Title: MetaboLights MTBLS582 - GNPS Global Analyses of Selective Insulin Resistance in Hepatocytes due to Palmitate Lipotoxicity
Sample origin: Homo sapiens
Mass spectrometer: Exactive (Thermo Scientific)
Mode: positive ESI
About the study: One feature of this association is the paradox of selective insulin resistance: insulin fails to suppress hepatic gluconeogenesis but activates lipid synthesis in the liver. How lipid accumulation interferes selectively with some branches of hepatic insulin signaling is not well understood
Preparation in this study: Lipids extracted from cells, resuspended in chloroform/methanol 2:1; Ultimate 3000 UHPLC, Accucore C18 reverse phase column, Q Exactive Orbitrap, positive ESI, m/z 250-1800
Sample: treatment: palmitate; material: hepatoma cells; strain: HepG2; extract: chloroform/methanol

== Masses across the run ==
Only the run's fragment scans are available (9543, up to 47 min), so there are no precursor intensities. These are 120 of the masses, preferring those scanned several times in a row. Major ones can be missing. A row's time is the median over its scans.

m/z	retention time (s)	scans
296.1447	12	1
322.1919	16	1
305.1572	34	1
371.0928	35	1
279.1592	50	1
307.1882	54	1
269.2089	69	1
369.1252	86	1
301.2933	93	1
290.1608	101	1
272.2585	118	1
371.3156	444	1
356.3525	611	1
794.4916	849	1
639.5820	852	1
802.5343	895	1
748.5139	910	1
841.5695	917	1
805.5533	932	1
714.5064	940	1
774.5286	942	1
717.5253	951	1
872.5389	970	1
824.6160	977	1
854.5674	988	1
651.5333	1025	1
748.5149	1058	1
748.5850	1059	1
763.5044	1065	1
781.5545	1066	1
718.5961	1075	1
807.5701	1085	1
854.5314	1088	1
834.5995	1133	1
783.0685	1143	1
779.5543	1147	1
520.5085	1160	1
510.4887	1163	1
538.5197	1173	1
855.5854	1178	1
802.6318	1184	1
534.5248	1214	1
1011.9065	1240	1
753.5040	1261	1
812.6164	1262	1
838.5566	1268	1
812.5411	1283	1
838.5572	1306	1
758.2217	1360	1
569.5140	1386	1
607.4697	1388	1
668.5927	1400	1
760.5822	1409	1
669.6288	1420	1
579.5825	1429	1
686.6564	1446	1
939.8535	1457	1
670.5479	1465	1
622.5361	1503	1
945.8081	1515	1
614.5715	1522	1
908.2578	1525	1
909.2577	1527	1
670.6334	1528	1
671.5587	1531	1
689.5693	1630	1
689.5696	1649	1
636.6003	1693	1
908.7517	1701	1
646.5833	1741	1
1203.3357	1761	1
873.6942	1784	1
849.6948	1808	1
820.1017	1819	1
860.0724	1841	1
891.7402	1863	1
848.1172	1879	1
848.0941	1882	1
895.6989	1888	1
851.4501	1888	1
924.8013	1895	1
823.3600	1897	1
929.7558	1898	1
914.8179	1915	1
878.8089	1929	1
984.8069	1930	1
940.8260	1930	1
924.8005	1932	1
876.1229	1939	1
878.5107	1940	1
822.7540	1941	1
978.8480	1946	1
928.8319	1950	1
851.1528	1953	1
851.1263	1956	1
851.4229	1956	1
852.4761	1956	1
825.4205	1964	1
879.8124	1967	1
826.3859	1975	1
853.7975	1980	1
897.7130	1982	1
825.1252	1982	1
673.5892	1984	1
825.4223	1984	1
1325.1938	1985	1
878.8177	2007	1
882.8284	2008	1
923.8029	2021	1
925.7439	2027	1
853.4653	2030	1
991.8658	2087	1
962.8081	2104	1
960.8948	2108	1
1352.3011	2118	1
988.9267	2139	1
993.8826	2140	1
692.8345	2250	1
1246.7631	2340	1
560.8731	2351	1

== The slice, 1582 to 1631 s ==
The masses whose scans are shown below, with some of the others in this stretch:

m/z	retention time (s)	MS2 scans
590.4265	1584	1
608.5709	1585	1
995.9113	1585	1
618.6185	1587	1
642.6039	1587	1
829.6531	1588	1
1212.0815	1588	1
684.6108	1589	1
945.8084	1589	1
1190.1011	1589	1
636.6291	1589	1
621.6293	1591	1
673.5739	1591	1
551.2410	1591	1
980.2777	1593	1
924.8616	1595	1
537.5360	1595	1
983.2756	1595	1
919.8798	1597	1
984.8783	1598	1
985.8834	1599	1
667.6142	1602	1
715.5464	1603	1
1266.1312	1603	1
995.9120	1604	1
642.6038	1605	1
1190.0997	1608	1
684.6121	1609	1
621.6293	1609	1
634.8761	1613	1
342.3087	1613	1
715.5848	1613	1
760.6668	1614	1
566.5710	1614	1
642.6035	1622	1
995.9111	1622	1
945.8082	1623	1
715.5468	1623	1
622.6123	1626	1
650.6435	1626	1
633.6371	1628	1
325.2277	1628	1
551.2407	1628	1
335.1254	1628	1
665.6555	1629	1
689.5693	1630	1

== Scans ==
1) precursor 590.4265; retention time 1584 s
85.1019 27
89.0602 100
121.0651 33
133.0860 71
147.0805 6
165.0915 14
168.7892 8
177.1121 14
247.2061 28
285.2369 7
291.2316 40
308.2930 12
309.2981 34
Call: [M+NH4]+ of C31H56O9; a weak lead is CCCCCCCCCc1ccc(OCCOCCOCCOCCOCCOCCOCCOCCO)cc1 or something close to it.
Possible structures for C31H56O9 [M+NH4]+ (probability):
- 15% CCCCCCCCCc1ccc(OCCOCCOCCOCCOCCOCCOCCOCCO)cc1
- 15% CCCCCCC(C)(C)c1ccc(OCCOCCOCCOCCOCCOCCOCCOCCO)cc1
- 70% not listed
Peaks:
- 85.1019 C6H13+
- 121.0651 C8H9O+
- 147.0805 C10H11O+
- 165.0915 C10H13O2+
- 247.2061 C17H27O+

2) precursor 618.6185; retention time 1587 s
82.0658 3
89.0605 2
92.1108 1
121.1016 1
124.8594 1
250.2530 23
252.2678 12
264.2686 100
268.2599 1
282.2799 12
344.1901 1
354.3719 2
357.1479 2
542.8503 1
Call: Lipid: Cer 18:1;O2/23:0 (C41H81NO3, [M+H-H2O]+).
Peaks:
- 250.2530 C17H32N+
- 282.2799 C18H36NO+

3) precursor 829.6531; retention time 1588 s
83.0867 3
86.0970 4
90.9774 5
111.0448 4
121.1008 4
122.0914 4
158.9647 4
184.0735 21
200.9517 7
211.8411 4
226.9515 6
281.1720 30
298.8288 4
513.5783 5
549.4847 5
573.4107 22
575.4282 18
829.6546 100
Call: By mass alone: 111.0448 C6H7O2+, 86.0970 C5H12N+.

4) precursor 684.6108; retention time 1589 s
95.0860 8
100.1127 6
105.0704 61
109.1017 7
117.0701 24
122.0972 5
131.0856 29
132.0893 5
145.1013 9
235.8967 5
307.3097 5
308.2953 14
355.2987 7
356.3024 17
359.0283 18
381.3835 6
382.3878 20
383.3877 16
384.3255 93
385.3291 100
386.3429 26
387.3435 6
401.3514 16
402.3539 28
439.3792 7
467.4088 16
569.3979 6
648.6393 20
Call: By mass alone: 145.1013 C11H13+, 131.0856 C10H11+, 122.0972 C8H12N+, 117.0701 C9H9+, 109.1017 C8H13+, 105.0704 C8H9+, 100.1127 C6H14N+, 95.0860 C7H11+.

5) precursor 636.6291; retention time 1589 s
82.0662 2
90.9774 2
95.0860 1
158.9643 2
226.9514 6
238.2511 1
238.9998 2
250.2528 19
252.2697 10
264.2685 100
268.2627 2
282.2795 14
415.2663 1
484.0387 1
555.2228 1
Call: Fragments are those of a ceramide. Mass fits Cer 18:1;O2/23:0, C41H81NO3, as [M+H]+.
Peaks:
- 252.2697 C17H34N+
- 282.2795 C18H36NO+

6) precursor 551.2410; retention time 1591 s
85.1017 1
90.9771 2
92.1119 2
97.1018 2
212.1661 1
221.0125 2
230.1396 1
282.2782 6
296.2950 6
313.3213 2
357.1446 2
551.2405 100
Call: By mass alone: 97.1018 C7H13+, 85.1017 C6H13+.

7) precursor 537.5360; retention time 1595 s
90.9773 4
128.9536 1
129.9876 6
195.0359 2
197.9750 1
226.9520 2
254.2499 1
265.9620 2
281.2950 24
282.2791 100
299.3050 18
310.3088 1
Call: Ion formula C34H69N2O2+; adduct and structure open.

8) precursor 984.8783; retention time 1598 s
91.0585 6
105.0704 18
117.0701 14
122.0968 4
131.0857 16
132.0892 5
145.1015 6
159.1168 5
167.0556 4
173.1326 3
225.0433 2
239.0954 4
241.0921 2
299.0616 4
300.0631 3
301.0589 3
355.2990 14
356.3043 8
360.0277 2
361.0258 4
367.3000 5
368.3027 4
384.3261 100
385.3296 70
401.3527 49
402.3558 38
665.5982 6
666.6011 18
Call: By mass alone: 145.1015 C11H13+, 131.0857 C10H11+, 117.0701 C9H9+, 105.0704 C8H9+.

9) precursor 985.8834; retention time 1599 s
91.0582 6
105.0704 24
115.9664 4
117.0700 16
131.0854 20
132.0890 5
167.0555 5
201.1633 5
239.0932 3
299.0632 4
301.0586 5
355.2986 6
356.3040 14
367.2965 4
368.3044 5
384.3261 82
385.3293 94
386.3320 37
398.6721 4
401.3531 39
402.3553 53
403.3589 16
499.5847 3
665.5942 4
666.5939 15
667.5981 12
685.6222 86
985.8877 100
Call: By mass alone: 117.0700 C9H9+, 105.0704 C8H9+.

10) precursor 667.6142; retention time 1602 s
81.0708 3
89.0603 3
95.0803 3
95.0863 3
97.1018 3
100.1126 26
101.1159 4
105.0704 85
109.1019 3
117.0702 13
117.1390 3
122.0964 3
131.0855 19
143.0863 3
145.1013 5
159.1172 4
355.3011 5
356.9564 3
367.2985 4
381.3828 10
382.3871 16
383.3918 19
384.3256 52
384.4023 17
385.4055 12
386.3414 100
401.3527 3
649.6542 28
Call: By mass alone: 131.0855 C10H11+, 117.0702 C9H9+, 105.0704 C8H9+, 100.1126 C6H14N+.

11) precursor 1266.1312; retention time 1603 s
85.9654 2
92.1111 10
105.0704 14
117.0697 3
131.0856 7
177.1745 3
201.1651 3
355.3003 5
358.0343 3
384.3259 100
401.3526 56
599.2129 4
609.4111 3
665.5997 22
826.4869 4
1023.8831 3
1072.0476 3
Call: By mass alone: 131.0856 C10H11+, 105.0704 C8H9+.

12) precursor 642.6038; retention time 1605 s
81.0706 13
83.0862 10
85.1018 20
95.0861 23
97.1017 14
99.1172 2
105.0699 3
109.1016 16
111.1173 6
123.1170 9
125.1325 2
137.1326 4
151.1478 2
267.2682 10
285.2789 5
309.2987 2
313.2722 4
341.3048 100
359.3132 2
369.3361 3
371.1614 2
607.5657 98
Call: Lipid: DG 18:0_18:0 (C39H76O5, [M+NH4]+).
Peaks:
- 81.0706 C6H9+
- 83.0862 C6H11+
- 85.1018 C6H13+
- 95.0861 C7H11+
- 97.1017 C7H13+
- 109.1016 C8H13+
- 111.1173 C8H15+
- 123.1170 C9H15+
- 137.1326 C10H17+

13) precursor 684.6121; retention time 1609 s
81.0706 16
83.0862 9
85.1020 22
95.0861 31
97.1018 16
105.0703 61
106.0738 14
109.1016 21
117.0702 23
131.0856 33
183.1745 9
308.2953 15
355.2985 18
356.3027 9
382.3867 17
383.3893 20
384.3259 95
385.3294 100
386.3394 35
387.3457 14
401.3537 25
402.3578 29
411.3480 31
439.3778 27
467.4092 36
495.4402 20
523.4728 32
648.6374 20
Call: Level 3: TG 38:0 | C41H78O6 | [M+NH4]+. Only the total of carbons and double bonds is known.
Peaks:
- 81.0706 C6H9+
- 83.0862 C6H11+
- 85.1020 C6H13+
- 95.0861 C7H11+
- 97.1018 C7H13+
- 105.0703 C8H9+
- 109.1016 C8H13+
- 117.0702 C9H9+
- 131.0856 C10H11+
- 183.1745 C12H23O+
- 308.2953 C20H38NO+
- 383.3893 C25H51O2+
- 411.3480 C25H47O4+
- 523.4728 C33H63O4+

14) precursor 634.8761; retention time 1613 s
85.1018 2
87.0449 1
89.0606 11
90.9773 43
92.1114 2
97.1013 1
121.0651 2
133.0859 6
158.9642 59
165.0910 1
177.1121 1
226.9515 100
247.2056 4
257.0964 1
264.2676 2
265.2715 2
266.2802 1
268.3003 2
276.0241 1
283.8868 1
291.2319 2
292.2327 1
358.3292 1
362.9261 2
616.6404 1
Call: Reads as salt cluster ion.

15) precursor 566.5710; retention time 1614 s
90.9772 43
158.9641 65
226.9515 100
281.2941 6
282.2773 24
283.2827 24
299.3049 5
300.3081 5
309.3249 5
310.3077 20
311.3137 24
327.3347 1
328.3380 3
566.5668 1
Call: Tentative composition C36H73N2O2+. The selected precursor is its M+1 isotope peak.

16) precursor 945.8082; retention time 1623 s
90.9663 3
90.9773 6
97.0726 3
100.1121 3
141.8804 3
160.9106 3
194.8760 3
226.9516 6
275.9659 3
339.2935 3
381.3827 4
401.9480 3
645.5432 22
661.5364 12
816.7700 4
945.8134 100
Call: Losses from the precursor: C5H7NO3 to 816.7700. By mass alone: 100.1121 C6H14N+.

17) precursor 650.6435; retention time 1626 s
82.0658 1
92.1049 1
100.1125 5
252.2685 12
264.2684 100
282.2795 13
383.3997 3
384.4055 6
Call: Cer 18:1;O2/24:0, C42H83NO3, [M+H]+; ceramide by its class-specific fragments.
Peaks:
- 100.1125 C6H14N+
- 282.2795 C18H36NO+

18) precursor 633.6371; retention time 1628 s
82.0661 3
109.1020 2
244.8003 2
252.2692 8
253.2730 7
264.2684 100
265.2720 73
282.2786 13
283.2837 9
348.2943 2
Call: Ion formula C42H82NO2+; adduct and structure open. The selected precursor is its M+1 isotope peak.

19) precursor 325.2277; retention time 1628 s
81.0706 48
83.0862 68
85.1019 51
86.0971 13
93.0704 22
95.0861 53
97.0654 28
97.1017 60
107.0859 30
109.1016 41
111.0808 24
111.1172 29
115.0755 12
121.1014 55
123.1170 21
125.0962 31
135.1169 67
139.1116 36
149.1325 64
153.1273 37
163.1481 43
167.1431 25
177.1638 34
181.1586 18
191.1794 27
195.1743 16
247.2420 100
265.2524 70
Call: Ion formula C21H29N2O+; adduct and structure open.
Peaks:
- 81.0706 C6H9+
- 83.0862 C6H11+
- 85.1019 C6H13+
- 86.0971 C5H12N+
- 93.0704 C7H9+
- 95.0861 C7H11+
- 97.0654 C6H9O+
- 97.1017 C7H13+
- 107.0859 C8H11+
- 109.1016 C8H13+
- 111.0808 C7H11O+
- 111.1172 C8H15+
- 121.1014 C9H13+
- 123.1170 C9H15+
- 125.0962 C8H13O+
- 135.1169 C10H15+
- 139.1116 C9H15O+
- 149.1325 C11H17+
- 153.1273 C10H17O+
- 163.1481 C12H19+
- 167.1431 C11H19O+
- 177.1638 C13H21+
- 181.1586 C12H21O+
- 191.1794 C14H23+
- 195.1743 C13H23O+

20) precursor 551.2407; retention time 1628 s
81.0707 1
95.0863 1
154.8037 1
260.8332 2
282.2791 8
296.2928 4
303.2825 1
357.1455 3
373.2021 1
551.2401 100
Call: By mass alone: 95.0863 C7H11+, 81.0707 C6H9+.

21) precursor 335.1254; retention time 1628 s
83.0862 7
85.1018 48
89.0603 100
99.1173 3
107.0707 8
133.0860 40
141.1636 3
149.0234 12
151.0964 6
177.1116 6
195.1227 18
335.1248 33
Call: [M+Na]+ of C19H20O4; a weak lead is c1cc(OCC2CO2)ccc1Cc1ccc(OCC2CO2)cc1 or something close to it. This ion alone may not settle the call.
Peaks:
- 83.0862 C6H11+
- 85.1018 C6H13+
- 107.0707 C4H11O3+
- 149.0234 C8H5O3+
- 335.1248 precursor

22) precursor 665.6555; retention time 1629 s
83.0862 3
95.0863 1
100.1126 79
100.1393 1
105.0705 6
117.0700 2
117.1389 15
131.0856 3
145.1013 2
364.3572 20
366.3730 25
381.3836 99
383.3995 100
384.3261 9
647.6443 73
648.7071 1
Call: C42H85N2O3+; most likely C42H84N2O3 as [M+H]+. No structure assigned.

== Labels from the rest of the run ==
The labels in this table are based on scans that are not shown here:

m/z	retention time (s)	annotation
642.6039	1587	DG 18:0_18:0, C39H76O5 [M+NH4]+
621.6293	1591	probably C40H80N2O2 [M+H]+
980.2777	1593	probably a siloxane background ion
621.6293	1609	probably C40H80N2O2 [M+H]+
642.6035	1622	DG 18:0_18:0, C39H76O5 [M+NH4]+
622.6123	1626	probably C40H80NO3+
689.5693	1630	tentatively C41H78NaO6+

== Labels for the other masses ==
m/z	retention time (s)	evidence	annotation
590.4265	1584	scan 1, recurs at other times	tentatively CCCCCCCCCc1ccc(OCCOCCOCCOCCOCCOCCOCCOCCO)cc1 or an isomer, C31H56O9 [M+NH4]+, usually a lab contaminant (perhaps background, or a peak's tail)
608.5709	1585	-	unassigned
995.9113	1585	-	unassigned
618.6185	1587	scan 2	Cer 18:1;O2/23:0, C41H81NO3 [M+H-H2O]+
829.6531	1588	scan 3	unassigned
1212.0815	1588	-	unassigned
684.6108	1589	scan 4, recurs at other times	unassigned (perhaps background, or a peak's tail)
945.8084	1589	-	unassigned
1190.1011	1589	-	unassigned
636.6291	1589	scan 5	Cer 18:1;O2/23:0, C41H81NO3 [M+H]+
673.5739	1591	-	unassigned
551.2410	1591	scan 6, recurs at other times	unassigned (perhaps background, or a peak's tail)
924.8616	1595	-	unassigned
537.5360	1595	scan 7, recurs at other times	probably C34H69N2O2+ (perhaps background, or a peak's tail)
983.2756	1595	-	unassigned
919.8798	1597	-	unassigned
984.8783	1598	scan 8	unassigned
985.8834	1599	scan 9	unassigned
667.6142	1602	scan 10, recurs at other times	unassigned (perhaps background, or a peak's tail)
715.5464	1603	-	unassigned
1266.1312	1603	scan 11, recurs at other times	unassigned (perhaps background, or a peak's tail)
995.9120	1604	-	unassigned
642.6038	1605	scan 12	DG 18:0_18:0, C39H76O5 [M+NH4]+
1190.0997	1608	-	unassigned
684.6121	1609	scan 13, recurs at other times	TG 38:0, C41H78O6 [M+NH4]+ (perhaps background, or a peak's tail)
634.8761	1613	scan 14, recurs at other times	probably a salt cluster ion (perhaps background, or a peak's tail)
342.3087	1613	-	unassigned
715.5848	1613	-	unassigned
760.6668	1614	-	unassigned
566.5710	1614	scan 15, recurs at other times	perhaps an isotope peak of C36H73N2O2+ (perhaps background, or a peak's tail)
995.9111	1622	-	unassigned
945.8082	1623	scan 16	unassigned
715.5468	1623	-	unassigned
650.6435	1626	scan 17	Cer 18:1;O2/24:0, C42H83NO3 [M+H]+
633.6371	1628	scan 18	perhaps an isotope peak of C42H82NO2+
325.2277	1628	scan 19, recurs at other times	C21H29N2O+ (perhaps background, or a peak's tail)
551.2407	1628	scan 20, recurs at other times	unassigned (perhaps background, or a peak's tail)
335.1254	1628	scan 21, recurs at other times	tentatively c1cc(OCC2CO2)ccc1Cc1ccc(OCC2CO2)cc1 or an isomer, C19H20O4 [M+Na]+, usually a lab contaminant (perhaps background, or a peak's tail)
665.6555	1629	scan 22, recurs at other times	probably C42H84N2O3 [M+H]+ (perhaps background, or a peak's tail)